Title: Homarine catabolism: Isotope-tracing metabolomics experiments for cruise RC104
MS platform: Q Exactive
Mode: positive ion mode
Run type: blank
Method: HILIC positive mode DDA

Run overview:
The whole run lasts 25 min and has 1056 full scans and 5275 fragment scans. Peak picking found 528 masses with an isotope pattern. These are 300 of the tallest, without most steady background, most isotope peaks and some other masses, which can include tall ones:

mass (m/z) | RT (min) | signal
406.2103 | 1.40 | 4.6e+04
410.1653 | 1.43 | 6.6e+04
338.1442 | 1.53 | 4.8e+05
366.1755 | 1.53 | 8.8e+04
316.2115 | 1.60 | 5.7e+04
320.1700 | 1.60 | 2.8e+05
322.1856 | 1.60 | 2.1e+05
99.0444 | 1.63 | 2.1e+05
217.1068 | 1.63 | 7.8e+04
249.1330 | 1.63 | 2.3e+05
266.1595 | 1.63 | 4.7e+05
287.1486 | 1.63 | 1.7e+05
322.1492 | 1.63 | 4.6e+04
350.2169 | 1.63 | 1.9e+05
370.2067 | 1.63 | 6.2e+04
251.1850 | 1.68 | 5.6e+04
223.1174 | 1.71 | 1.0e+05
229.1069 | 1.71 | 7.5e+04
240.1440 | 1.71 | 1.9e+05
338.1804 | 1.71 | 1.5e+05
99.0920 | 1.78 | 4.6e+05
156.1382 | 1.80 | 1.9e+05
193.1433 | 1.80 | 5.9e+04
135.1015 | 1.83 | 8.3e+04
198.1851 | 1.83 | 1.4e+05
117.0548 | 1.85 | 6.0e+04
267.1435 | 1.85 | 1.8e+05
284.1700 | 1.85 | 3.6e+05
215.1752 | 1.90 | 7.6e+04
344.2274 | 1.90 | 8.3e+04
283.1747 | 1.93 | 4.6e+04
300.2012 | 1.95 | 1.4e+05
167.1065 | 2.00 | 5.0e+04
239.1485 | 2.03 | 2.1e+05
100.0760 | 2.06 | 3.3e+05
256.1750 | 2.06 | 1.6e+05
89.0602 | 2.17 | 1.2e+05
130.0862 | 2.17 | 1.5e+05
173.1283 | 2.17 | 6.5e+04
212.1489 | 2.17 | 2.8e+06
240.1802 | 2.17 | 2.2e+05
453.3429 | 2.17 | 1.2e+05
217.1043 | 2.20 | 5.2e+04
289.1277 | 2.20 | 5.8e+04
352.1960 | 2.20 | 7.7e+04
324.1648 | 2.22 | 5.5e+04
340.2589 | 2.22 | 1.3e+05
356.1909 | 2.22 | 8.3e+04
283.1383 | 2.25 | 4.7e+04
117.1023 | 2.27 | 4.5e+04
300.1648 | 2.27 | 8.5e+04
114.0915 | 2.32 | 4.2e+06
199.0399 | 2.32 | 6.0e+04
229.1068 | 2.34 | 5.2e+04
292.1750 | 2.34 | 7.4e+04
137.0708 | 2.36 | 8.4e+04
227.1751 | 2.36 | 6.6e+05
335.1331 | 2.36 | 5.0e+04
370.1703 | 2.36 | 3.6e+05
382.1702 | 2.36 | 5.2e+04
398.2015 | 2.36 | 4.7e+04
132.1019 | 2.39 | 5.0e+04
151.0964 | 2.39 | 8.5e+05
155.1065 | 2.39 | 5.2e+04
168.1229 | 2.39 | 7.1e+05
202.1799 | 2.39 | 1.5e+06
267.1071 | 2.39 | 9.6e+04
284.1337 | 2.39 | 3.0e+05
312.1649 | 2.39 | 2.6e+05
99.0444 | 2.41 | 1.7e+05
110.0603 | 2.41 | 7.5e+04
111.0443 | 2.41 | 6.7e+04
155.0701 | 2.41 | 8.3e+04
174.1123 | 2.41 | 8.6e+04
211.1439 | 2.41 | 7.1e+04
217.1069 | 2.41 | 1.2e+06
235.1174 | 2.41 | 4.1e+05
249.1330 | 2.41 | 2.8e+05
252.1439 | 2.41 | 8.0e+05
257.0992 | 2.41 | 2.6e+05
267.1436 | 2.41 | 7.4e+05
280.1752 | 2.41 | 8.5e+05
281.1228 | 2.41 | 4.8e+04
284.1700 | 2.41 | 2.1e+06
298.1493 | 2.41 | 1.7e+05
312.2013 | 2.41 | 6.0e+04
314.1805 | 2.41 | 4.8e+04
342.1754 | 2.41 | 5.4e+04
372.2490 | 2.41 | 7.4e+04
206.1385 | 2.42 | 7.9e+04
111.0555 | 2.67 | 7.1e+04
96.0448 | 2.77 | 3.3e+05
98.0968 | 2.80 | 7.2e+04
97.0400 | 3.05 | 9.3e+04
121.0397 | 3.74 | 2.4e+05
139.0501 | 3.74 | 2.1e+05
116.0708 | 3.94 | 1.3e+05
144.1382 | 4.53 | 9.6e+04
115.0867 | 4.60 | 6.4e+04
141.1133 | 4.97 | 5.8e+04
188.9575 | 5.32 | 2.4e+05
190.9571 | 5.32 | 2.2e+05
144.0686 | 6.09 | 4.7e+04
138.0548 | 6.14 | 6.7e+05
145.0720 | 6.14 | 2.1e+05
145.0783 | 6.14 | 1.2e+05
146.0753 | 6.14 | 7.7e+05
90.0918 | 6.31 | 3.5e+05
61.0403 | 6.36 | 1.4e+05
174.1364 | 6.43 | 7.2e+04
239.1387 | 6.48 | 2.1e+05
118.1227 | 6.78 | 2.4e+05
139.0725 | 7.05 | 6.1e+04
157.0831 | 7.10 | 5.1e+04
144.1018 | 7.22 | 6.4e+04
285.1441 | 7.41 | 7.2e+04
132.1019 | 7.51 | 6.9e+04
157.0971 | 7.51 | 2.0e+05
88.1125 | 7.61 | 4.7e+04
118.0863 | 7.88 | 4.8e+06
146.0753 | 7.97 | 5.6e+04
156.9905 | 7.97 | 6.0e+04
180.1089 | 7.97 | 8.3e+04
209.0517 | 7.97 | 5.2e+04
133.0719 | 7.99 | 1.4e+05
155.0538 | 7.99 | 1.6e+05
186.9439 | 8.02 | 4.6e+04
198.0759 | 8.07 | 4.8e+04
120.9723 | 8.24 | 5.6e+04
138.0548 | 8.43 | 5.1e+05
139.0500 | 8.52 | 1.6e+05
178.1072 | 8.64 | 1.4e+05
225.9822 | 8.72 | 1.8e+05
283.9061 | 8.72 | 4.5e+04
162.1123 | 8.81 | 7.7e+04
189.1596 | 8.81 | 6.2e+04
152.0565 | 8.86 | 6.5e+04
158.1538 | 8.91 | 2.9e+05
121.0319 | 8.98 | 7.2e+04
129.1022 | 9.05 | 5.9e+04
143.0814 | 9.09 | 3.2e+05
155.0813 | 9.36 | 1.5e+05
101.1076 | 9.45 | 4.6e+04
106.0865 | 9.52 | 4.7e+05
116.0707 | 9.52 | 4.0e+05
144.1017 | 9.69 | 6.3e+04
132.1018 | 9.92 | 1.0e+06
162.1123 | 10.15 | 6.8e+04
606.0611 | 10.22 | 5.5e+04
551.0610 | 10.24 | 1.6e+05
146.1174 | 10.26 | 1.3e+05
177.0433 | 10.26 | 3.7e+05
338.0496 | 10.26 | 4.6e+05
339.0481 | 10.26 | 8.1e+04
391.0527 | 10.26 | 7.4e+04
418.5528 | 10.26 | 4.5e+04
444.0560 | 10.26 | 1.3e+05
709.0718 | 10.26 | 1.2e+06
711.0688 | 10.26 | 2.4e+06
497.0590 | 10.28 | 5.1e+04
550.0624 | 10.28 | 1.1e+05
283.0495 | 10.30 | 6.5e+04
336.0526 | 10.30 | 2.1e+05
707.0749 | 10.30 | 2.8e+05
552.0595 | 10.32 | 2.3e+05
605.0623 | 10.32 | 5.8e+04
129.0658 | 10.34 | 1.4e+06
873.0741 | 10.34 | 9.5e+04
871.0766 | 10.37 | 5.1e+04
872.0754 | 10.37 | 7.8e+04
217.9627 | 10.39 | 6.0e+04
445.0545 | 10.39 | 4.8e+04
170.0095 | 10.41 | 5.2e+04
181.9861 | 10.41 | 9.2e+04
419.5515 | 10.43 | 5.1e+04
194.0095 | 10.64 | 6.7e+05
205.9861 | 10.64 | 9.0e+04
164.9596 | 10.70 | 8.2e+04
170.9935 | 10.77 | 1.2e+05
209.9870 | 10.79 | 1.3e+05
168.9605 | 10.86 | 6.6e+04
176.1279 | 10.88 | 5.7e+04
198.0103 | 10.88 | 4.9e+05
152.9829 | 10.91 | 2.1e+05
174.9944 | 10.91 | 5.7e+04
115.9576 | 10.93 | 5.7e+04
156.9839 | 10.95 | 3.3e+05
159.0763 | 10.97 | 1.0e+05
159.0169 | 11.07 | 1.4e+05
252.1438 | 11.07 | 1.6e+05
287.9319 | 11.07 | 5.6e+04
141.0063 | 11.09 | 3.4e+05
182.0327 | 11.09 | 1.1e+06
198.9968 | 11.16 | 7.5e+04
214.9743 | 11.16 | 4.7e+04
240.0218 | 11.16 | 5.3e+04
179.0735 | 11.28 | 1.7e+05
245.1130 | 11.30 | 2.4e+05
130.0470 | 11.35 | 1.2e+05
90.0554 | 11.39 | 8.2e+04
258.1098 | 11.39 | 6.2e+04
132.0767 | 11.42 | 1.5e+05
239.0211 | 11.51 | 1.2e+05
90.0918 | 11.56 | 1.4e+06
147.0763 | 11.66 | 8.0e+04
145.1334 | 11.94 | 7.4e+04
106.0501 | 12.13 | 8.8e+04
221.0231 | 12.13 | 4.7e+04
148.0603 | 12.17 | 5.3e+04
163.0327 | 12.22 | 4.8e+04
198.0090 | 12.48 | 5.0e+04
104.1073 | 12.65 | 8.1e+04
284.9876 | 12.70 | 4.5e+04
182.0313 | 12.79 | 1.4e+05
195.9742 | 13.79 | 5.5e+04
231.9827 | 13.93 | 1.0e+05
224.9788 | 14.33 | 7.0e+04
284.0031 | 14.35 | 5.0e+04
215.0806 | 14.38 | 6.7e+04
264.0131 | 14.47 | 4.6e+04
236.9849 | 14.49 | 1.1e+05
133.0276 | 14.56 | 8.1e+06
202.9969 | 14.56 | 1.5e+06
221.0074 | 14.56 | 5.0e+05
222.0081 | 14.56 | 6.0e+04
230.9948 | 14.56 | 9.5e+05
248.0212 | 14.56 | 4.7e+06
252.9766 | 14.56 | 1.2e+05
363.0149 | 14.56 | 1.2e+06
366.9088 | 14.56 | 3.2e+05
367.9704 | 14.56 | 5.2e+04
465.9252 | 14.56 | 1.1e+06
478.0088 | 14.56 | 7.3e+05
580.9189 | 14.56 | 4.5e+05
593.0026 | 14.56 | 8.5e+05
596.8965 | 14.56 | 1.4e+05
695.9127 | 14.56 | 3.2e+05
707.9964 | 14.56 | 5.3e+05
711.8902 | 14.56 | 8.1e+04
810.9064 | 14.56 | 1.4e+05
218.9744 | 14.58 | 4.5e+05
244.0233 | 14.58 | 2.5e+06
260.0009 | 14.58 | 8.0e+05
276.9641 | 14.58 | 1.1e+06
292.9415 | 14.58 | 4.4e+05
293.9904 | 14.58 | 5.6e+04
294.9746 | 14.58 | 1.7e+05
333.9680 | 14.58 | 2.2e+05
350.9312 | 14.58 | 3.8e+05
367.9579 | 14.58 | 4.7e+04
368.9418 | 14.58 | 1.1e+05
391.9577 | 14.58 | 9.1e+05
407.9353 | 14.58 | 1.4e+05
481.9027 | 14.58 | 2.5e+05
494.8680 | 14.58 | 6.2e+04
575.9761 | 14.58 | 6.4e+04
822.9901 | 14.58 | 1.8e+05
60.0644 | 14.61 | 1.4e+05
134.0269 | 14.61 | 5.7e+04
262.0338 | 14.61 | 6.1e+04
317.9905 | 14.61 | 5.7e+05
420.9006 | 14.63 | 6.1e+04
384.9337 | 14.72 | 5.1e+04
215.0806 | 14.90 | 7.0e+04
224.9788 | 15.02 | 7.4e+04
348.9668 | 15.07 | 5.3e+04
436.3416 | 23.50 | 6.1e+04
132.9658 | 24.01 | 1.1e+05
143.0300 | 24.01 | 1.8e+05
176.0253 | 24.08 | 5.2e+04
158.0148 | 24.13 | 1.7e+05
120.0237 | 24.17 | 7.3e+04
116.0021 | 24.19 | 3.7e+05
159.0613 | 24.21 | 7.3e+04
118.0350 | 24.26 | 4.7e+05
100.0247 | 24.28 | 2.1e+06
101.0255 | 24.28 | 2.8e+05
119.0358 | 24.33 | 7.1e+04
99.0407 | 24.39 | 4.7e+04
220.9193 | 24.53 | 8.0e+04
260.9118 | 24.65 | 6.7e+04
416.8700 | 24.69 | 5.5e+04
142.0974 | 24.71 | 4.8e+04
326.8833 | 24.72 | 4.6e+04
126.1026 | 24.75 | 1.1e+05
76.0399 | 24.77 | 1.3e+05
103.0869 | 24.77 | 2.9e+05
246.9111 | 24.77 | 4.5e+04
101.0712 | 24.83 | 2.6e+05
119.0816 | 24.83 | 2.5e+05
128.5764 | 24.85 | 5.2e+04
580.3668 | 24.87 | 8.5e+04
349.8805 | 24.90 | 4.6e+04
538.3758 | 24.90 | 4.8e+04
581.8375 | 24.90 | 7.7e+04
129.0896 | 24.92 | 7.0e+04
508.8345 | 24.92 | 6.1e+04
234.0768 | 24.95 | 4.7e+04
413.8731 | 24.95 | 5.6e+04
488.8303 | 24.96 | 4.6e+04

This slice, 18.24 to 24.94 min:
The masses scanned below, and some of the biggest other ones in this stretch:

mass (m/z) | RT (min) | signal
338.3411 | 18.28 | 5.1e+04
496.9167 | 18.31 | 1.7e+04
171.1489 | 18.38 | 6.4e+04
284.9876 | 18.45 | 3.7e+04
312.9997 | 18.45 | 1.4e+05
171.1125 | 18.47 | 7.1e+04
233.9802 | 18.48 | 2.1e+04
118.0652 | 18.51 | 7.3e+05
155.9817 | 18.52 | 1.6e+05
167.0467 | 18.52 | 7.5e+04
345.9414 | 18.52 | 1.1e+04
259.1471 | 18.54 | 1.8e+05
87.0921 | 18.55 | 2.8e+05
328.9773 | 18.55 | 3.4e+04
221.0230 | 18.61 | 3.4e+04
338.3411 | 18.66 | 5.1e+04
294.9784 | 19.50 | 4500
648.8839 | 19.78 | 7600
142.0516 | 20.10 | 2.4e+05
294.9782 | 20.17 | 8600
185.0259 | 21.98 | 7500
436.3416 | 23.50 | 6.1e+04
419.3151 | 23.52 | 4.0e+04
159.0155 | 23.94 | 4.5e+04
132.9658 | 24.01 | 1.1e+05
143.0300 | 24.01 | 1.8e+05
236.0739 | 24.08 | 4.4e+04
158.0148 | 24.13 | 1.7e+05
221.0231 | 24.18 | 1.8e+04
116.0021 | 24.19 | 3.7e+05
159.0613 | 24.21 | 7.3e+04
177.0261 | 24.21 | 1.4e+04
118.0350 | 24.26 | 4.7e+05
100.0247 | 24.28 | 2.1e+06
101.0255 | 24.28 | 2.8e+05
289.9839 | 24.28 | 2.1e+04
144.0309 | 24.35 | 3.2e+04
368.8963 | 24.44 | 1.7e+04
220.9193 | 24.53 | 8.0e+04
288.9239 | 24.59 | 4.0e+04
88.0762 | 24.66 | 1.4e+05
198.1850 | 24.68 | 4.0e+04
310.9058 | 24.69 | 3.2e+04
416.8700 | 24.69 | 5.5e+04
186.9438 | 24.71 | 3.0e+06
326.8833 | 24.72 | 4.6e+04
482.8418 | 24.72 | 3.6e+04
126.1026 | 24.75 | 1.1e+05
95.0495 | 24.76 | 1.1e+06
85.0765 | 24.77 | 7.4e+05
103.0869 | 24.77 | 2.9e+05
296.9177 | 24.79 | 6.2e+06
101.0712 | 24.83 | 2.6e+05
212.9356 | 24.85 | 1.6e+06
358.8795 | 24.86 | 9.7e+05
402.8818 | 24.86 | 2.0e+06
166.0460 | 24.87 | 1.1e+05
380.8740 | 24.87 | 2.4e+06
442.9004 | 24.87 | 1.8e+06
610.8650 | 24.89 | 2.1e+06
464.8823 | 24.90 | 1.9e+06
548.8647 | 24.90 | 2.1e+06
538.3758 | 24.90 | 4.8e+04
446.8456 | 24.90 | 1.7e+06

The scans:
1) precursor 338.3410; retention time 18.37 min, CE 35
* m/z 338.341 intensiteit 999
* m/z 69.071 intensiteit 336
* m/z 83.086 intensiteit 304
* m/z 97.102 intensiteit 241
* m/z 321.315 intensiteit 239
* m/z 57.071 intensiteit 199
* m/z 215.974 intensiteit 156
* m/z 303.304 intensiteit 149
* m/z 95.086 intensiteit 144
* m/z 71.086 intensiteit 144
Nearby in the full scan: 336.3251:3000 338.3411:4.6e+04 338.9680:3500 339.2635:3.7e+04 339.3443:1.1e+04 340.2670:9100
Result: Likely the lipid FA 22:1 amide (C22H43NO, [M+H]+). Estimated probability 0.84.
Peaks: 57.071: C4H9+; 69.071: C5H9+; 71.086: C5H11+; 83.086: C6H11+; 95.086: C7H11+; 97.102: C7H13+; 321.315: C22H41O+ (NH3 lost); 338.341: precursor

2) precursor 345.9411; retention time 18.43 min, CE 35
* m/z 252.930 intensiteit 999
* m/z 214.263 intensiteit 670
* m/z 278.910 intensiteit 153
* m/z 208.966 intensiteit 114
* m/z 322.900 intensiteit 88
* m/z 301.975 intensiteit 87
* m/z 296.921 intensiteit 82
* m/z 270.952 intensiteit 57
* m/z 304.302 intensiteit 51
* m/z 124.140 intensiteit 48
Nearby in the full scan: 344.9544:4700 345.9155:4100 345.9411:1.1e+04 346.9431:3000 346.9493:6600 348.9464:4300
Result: Likely inorganic or metal-containing ion. Estimated probability 0.80.

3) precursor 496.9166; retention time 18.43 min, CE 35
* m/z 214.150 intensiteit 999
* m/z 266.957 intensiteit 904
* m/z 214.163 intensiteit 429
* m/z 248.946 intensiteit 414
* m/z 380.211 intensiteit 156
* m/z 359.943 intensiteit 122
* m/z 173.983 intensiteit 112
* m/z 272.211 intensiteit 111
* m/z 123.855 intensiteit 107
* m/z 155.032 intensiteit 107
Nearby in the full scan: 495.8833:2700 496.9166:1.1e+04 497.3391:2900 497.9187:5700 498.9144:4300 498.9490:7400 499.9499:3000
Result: Likely inorganic or metal-containing ion. This scan alone may not settle the call. Estimated probability 0.78.

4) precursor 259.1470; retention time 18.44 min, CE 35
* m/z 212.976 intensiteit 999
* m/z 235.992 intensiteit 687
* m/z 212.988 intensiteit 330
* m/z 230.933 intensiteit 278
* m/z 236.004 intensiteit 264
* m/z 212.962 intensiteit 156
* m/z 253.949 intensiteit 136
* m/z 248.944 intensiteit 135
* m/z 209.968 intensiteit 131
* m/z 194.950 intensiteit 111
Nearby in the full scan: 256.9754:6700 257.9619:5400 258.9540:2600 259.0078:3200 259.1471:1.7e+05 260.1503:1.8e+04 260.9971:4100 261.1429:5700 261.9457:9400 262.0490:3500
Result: Likely inorganic or metal-containing ion. This scan alone may not settle the call. Estimated probability 0.78.

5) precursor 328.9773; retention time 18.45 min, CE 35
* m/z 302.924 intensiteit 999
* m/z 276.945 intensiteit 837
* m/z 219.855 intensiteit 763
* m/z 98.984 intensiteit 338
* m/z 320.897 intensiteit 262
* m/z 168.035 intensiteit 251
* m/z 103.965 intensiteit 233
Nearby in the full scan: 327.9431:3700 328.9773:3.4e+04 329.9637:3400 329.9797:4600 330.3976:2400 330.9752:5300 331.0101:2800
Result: Likely inorganic or metal-containing ion. Estimated probability 0.65.

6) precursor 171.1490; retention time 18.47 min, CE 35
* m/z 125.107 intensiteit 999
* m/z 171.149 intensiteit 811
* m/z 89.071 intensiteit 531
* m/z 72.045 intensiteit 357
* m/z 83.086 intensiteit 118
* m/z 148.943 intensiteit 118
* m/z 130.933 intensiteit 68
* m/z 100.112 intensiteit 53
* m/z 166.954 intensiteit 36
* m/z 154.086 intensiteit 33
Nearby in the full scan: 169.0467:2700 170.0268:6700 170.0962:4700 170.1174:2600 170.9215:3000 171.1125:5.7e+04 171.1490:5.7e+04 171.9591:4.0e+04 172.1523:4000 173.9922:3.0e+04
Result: Ion C9H19N2O+, likely [M+H]+ of C9H18N2O; structure open. Estimated probability 0.80. The spectrum may be mixed.
Peaks: 72.045: C3H6NO+ (C6H13N lost); 83.086: C6H11+ (C3H8N2O lost); 89.071: C3H9N2O+ (C6H10 lost); 100.112: C6H14N+ (C3H5NO lost); 125.107: C7H13N2+ (C2H6O lost); 171.149: precursor

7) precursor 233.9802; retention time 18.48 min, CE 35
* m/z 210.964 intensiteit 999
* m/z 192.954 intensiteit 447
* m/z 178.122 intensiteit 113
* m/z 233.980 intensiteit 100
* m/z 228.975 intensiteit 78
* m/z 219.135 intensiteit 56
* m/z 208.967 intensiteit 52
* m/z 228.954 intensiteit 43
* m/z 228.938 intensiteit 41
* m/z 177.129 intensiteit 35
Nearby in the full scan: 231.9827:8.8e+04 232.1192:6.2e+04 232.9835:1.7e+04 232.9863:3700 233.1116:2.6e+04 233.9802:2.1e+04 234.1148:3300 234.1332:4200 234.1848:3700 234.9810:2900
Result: Likely inorganic or metal-containing ion. Estimated probability 0.80.

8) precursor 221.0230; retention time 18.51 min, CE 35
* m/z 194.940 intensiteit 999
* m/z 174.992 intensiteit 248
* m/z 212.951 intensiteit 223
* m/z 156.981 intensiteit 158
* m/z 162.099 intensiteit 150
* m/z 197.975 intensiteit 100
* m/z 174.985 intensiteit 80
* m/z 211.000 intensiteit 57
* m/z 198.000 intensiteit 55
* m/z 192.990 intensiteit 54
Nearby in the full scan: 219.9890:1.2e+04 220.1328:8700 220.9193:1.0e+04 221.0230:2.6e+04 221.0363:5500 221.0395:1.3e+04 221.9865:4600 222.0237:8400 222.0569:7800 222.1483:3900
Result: Likely inorganic or metal-containing ion. Estimated probability 0.80. The spectrum may be mixed.

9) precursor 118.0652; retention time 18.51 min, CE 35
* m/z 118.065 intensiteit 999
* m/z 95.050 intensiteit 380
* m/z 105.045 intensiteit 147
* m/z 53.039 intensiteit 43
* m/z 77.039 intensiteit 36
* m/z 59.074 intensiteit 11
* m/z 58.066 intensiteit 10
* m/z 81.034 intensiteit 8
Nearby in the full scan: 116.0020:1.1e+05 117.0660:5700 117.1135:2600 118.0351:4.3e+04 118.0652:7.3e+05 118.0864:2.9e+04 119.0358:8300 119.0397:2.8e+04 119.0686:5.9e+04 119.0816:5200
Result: Tentative composition C8H8N+.

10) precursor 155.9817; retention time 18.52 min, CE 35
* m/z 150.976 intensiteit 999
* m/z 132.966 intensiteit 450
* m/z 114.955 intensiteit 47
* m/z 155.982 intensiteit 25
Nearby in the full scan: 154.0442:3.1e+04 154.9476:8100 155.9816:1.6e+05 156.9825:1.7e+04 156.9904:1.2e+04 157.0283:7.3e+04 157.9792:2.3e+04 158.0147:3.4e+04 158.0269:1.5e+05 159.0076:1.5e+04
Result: Likely inorganic or metal-containing ion. Estimated probability 0.80.

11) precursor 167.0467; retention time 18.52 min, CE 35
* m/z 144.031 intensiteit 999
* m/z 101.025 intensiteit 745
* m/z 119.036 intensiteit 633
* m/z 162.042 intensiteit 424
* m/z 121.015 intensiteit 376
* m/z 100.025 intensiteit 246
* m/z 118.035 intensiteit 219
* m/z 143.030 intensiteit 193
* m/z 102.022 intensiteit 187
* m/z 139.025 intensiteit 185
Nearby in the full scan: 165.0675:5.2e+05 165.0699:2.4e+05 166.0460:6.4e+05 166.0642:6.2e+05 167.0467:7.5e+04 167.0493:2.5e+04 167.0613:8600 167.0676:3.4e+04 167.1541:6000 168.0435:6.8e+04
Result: Tentative composition C5H12O4P+. Another ion of the same compound would help confirm this. Some main peaks are unassigned, so the spectrum may be mixed. The spectrum may be mixed.

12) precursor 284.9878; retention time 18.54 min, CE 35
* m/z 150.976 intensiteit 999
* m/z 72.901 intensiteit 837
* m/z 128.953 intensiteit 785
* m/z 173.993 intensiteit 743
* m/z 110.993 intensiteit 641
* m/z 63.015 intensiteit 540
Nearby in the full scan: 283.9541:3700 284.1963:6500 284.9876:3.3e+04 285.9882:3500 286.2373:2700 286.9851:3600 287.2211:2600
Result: Likely inorganic or metal-containing ion. This scan alone may not settle the call. Estimated probability 0.78.

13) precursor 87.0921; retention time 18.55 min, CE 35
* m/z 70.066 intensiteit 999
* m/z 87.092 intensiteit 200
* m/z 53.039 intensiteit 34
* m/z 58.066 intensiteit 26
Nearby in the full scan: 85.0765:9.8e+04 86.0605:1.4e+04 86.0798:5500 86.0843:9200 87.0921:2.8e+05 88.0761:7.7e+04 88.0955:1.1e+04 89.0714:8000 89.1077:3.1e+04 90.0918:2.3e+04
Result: Ion C4H11N2+, likely [M+H]+ of C4H10N2; structure open. Estimated probability 0.85.
Possible structures for C4H10N2 [M+H]+ (probability): 2-methylprop-1-ene-1,1-diamine, CC(C)=C(N)N: 11%; 1-imino-2-methylpropan-2-amine, CC(C)(N)C=N: 4%; but-3-ene-1,1-diamine, C=CCC(N)N: 4%; 2-(methylideneamino)propan-2-amine, C=NC(C)(C)N: 4%; pyrrolidin-3-amine, NC1CCNC1: 3%; none of these: 74%
Peaks: 70.066: C4H8N+ (NH3 lost); 87.092: precursor

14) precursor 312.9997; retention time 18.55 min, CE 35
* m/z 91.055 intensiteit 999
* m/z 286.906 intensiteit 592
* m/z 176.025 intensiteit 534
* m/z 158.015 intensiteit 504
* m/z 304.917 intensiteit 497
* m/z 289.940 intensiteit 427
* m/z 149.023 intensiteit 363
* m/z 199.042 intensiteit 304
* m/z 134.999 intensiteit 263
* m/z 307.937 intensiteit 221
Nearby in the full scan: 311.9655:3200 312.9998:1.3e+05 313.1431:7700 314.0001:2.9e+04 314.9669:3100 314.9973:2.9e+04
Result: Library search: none. No confident formula. Low-mass fragments fit 149.023 C8H5O3+, 91.055 C7H7+. Commonly read as 149.023 (phthalate), 91.055 (benzyl or tropylium), though other structures fit.

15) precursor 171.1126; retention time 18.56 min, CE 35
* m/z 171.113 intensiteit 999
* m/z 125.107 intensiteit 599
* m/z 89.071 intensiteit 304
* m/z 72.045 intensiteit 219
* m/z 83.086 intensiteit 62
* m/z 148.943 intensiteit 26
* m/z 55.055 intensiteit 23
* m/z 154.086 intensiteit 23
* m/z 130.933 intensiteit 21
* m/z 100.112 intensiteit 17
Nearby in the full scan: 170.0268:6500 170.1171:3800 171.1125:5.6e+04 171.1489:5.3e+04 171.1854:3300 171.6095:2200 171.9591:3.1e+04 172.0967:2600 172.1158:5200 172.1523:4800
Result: Ion C8H15N2O2+, likely [M+H]+ of C8H14N2O2; structure open. Estimated probability 0.83. Likely class: Carboxylic acids and derivatives. The spectrum may be mixed.
Peaks: 72.045: C3H6NO+ (C5H9NO lost); 83.086: C6H11+ (C2H4N2O2 lost); 89.071: C3H9N2O+ (C5H6O lost); 125.107: C7H13N2+ (CH2O2 lost); 171.113: precursor

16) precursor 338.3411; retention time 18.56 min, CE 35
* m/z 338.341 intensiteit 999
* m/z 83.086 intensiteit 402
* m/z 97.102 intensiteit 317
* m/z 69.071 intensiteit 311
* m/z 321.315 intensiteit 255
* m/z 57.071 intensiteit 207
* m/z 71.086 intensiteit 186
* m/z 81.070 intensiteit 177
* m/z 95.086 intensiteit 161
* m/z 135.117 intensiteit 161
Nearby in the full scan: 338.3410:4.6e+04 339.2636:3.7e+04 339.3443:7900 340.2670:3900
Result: Likely the lipid FA 22:1 amide (C22H43NO, [M+H]+). Estimated probability 0.84.
Peaks: 57.071: C4H9+; 69.071: C5H9+; 71.086: C5H11+; 81.070: C6H9+; 83.086: C6H11+; 95.086: C7H11+; 97.102: C7H13+; 135.117: C10H15+; 321.315: C22H41O+ (NH3 lost); 338.341: precursor

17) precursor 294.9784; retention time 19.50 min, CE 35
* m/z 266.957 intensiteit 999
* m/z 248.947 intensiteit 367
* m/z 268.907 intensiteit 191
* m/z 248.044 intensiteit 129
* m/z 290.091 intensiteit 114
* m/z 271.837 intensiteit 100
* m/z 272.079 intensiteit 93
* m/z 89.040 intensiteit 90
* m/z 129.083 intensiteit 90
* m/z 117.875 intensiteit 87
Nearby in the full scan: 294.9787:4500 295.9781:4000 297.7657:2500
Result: Likely inorganic or metal-containing ion. Estimated probability 0.80.

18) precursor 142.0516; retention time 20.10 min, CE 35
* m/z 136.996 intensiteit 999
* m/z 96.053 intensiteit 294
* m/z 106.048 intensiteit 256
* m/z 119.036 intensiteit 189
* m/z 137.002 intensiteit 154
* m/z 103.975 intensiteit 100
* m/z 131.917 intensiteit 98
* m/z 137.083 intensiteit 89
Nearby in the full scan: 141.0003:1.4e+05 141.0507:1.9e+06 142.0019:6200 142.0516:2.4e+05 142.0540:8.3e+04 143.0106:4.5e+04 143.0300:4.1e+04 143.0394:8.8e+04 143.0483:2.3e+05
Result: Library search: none. No confident formula.

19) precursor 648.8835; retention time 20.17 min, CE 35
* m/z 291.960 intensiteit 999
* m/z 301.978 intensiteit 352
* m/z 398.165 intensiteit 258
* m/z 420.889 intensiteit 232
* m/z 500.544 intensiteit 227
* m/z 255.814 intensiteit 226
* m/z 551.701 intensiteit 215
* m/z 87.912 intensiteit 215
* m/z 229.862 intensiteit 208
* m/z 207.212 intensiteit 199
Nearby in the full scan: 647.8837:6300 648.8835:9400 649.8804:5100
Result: Likely inorganic or metal-containing ion. Estimated probability 0.65.

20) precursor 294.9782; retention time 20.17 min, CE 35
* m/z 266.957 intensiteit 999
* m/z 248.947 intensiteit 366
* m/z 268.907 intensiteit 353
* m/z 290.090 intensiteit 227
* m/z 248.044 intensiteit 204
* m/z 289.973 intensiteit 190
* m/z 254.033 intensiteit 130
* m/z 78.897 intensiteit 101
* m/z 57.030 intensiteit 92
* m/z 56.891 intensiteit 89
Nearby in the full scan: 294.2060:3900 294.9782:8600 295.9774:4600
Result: Likely inorganic or metal-containing ion. Estimated probability 0.80.

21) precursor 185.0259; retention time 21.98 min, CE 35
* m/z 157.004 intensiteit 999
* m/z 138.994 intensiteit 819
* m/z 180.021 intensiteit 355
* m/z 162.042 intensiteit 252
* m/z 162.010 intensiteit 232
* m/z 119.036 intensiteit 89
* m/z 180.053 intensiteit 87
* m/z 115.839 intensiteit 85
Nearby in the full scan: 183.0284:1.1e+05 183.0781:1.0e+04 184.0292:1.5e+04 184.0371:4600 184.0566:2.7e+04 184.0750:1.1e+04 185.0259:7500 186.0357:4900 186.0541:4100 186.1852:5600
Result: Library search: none. No confident formula.

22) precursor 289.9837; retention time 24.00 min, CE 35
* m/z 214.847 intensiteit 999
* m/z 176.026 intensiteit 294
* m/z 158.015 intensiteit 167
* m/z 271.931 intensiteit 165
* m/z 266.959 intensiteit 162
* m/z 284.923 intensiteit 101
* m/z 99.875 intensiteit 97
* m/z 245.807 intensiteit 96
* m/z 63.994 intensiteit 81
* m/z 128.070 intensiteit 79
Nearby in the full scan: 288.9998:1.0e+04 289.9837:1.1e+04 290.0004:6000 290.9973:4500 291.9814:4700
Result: Likely inorganic or metal-containing ion. Estimated probability 0.65.

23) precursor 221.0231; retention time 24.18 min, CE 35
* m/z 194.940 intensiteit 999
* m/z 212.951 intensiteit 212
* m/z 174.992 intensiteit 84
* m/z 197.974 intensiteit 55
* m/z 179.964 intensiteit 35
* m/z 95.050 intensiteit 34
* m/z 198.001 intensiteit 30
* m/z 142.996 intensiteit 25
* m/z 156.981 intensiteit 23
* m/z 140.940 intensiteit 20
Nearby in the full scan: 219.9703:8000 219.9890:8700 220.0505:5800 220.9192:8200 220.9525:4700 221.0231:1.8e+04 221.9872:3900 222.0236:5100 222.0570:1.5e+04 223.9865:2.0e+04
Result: Likely inorganic or metal-containing ion. Estimated probability 0.80.

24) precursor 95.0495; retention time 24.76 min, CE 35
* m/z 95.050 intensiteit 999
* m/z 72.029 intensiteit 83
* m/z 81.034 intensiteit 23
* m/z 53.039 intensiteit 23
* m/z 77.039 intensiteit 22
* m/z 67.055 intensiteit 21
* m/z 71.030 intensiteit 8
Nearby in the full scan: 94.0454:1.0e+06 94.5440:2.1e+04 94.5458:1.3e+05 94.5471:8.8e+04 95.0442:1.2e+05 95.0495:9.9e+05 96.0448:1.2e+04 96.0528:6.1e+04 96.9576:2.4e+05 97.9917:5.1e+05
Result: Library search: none. No confident formula. Precursor loses H2O to 77.039, CO to 67.055, C2H2O to 53.039. Low-mass fragments fit 81.034 C5H5O+, 77.039 C6H5+.

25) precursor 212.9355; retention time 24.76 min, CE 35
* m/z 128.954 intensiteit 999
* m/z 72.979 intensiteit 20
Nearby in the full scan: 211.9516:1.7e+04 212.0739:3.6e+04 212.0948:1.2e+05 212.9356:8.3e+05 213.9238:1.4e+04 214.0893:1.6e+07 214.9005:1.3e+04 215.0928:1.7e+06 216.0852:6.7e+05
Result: Likely inorganic or metal-containing ion. Estimated probability 0.65.

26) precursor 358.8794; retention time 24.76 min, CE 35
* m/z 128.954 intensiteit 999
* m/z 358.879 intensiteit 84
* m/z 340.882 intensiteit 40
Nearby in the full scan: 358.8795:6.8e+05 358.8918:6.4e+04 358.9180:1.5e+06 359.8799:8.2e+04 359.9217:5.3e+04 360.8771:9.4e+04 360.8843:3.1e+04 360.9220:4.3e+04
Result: Likely inorganic or metal-containing ion. Estimated probability 0.80. The spectrum may be mixed.

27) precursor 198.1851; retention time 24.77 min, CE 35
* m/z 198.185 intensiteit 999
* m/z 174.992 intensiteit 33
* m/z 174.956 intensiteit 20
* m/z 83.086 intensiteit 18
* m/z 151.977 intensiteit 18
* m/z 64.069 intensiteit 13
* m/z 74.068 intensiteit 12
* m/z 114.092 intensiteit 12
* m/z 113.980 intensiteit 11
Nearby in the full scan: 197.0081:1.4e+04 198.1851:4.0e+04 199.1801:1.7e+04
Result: Tentative composition C12H24NO+.

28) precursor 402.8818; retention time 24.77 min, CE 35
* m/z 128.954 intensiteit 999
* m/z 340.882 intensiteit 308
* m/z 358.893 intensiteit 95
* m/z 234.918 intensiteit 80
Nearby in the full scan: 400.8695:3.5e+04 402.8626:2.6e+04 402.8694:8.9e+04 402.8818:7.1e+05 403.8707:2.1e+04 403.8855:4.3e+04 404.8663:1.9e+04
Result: Likely inorganic or metal-containing ion. Estimated probability 0.80.

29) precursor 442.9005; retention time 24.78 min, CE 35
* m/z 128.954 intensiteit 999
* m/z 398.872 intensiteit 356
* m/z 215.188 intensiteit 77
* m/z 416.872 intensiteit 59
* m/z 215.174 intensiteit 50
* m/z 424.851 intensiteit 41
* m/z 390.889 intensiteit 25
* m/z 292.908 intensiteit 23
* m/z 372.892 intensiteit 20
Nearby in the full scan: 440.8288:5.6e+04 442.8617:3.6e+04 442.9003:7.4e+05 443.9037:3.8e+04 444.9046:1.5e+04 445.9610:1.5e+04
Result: Likely inorganic or metal-containing ion. Estimated probability 0.80.

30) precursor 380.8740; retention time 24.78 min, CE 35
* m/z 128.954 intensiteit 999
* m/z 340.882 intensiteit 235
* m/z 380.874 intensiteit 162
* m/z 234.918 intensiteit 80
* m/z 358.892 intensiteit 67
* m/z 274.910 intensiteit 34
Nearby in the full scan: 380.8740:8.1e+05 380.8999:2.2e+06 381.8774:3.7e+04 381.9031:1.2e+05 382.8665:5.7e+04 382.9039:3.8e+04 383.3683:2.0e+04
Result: Likely inorganic or metal-containing ion. Estimated probability 0.80. The spectrum may be mixed.

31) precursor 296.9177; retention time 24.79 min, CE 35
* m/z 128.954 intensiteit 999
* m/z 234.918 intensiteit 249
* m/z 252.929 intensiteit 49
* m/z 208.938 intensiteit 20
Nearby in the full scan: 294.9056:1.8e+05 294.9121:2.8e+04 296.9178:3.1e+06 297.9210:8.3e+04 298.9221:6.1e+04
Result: Likely inorganic or metal-containing ion. This scan alone may not settle the call. Estimated probability 0.78.

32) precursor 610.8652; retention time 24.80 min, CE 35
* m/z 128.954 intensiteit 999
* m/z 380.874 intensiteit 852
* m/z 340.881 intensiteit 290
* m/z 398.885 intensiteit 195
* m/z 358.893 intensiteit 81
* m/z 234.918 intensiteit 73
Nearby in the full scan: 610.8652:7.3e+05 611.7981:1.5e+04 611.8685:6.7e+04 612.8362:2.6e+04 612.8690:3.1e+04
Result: Likely inorganic or metal-containing ion. Estimated probability 0.80.

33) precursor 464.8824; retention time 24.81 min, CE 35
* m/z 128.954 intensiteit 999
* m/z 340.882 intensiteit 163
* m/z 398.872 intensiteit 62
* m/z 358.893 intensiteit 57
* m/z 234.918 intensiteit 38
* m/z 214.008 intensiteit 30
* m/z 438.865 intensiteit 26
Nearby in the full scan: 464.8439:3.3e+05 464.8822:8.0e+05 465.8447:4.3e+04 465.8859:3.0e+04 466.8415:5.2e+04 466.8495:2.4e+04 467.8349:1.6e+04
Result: Likely inorganic or metal-containing ion. Estimated probability 0.80.

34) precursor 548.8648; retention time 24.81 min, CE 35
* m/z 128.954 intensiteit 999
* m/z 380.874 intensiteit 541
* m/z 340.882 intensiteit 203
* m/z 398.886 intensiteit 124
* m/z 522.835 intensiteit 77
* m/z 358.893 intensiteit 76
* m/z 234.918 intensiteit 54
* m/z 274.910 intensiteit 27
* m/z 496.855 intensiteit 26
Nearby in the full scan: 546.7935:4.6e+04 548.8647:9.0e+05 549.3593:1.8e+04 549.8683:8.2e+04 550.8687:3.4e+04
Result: Likely inorganic or metal-containing ion. Estimated probability 0.80.

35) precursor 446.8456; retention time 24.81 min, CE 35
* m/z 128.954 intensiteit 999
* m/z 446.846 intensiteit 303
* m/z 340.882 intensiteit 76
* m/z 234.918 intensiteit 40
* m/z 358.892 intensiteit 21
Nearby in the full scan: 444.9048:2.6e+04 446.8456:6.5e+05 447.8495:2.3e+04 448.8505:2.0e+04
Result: Likely inorganic or metal-containing ion. Estimated probability 0.80.

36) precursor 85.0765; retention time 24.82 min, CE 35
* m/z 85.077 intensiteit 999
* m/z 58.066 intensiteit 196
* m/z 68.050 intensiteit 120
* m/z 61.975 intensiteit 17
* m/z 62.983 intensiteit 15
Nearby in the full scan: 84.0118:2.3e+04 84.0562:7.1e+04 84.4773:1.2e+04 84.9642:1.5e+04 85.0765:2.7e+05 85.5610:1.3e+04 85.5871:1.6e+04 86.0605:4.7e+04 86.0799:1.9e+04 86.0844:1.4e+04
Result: Ion C4H9N2+, likely [M+H]+ of C4H8N2; structure open. Estimated probability 0.82.
Peaks: 58.066: C3H8N+ (HCN lost); 68.050: C4H6N+ (NH3 lost); 85.077: precursor

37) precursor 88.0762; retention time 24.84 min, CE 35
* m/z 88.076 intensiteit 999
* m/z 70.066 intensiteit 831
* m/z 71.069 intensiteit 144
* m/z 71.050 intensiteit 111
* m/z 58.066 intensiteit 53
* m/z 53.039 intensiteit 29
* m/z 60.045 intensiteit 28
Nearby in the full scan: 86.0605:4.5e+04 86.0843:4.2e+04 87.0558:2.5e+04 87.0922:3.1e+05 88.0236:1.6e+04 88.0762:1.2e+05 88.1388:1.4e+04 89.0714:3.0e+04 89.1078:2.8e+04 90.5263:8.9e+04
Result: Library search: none. No confident formula. Precursor loses NH3 to 71.050, H2O to 70.066. Low-mass fragments fit 71.050 C4H7O+, 70.066 C4H8N+. Commonly read as 70.066 (proline immonium), though other structures fit.

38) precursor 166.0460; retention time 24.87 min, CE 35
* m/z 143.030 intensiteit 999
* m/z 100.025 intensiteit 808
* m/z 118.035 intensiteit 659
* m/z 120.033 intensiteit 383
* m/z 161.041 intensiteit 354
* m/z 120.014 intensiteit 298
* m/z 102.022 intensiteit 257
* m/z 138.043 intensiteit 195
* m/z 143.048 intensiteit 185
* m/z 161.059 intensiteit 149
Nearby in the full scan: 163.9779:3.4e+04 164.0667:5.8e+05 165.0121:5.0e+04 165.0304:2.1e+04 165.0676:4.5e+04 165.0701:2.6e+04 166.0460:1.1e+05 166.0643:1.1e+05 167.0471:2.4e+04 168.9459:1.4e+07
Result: Likely magnesium adduct ion: MgC5H8N3O2+. Estimated probability 0.85.

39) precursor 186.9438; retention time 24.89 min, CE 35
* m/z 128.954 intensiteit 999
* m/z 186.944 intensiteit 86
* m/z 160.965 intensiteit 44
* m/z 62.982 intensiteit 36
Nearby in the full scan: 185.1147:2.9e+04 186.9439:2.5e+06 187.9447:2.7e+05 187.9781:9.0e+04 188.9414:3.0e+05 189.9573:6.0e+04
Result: Likely inorganic or metal-containing ion. Estimated probability 0.80.

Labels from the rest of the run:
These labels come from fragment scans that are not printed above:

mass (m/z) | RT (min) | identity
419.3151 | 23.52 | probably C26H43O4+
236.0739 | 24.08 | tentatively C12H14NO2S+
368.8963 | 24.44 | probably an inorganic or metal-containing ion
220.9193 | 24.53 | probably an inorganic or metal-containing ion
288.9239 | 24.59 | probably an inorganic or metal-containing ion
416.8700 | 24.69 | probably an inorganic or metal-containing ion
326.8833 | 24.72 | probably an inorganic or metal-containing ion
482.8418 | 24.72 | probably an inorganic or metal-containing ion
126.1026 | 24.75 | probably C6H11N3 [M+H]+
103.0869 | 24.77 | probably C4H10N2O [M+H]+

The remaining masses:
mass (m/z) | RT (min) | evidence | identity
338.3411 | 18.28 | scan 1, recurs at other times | likely FA 22:1 amide, C22H43NO [M+H]+, usually a lab contaminant (perhaps background, or a peak's tail)
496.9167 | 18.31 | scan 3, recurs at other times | probably an inorganic or metal-containing ion (perhaps background, or a peak's tail)
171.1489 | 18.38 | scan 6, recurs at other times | probably C9H18N2O [M+H]+ (the spectrum may be mixed) (perhaps background, or a peak's tail)
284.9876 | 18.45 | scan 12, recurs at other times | probably an inorganic or metal-containing ion (perhaps background, or a peak's tail)
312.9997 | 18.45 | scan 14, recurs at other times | no label (perhaps background, or a peak's tail)
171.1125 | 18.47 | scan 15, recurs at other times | probably C8H14N2O2 [M+H]+ (the spectrum may be mixed) (perhaps background, or a peak's tail)
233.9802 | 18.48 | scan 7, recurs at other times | probably an inorganic or metal-containing ion (perhaps background, or a peak's tail)
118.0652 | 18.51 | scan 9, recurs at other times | tentatively C8H8N+ (perhaps background, or a peak's tail)
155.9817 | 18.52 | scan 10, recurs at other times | probably an inorganic or metal-containing ion (perhaps background, or a peak's tail)
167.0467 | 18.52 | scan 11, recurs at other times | tentatively C5H12O4P+ (the spectrum may be mixed) (perhaps background, or a peak's tail)
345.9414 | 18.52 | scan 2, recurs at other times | probably an inorganic or metal-containing ion (perhaps background, or a peak's tail)
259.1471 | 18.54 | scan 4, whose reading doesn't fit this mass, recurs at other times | no label (perhaps background, or a peak's tail)
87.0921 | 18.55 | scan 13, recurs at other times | probably C4H10N2 [M+H]+ (perhaps background, or a peak's tail)
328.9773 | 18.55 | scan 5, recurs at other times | probably an inorganic or metal-containing ion (perhaps background, or a peak's tail)
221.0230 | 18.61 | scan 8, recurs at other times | probably an inorganic or metal-containing ion (perhaps background, or a peak's tail)
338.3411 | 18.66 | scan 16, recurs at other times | likely FA 22:1 amide, C22H43NO [M+H]+, usually a lab contaminant (perhaps background, or a peak's tail)
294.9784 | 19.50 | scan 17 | probably an inorganic or metal-containing ion
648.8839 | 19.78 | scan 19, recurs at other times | probably an inorganic or metal-containing ion (perhaps background, or a peak's tail)
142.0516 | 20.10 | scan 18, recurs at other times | no label (perhaps background, or a peak's tail)
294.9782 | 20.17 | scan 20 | probably an inorganic or metal-containing ion
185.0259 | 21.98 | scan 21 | no label
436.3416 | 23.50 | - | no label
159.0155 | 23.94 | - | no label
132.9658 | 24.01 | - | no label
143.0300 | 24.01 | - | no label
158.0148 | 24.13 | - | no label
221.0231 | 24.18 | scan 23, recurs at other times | probably an inorganic or metal-containing ion (perhaps background, or a peak's tail)
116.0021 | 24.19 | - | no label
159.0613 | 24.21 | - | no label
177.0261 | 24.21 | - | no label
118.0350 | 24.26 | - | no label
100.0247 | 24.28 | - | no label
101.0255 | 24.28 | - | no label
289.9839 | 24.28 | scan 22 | probably an inorganic or metal-containing ion
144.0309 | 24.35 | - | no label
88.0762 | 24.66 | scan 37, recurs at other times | no label (perhaps background, or a peak's tail)
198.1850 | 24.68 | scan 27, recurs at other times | tentatively C12H24NO+ (perhaps background, or a peak's tail)
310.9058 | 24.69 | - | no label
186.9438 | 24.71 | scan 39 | probably an inorganic or metal-containing ion
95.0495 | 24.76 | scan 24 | no label
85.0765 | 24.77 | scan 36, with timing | probably [M+H-H2O]+ of the molecule that gives 103.0869 (C4H10N2O)
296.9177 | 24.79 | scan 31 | probably an inorganic or metal-containing ion
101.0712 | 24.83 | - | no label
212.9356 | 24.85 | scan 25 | probably an inorganic or metal-containing ion
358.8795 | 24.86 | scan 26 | probably an inorganic or metal-containing ion
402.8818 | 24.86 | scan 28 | probably an inorganic or metal-containing ion
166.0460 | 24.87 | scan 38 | probably a magnesium adduct ion
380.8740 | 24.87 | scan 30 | probably an inorganic or metal-containing ion
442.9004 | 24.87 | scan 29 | probably an inorganic or metal-containing ion
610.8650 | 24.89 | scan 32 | probably an inorganic or metal-containing ion
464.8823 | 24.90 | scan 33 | probably an inorganic or metal-containing ion
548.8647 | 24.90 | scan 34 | probably an inorganic or metal-containing ion
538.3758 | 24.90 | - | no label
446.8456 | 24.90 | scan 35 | probably an inorganic or metal-containing ion

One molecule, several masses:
- At 24.77 min, 2 masses probably come from one molecule, C4H10N2O: 103.0869 [M+H]+ and 85.0765 [M+H-H2O]+.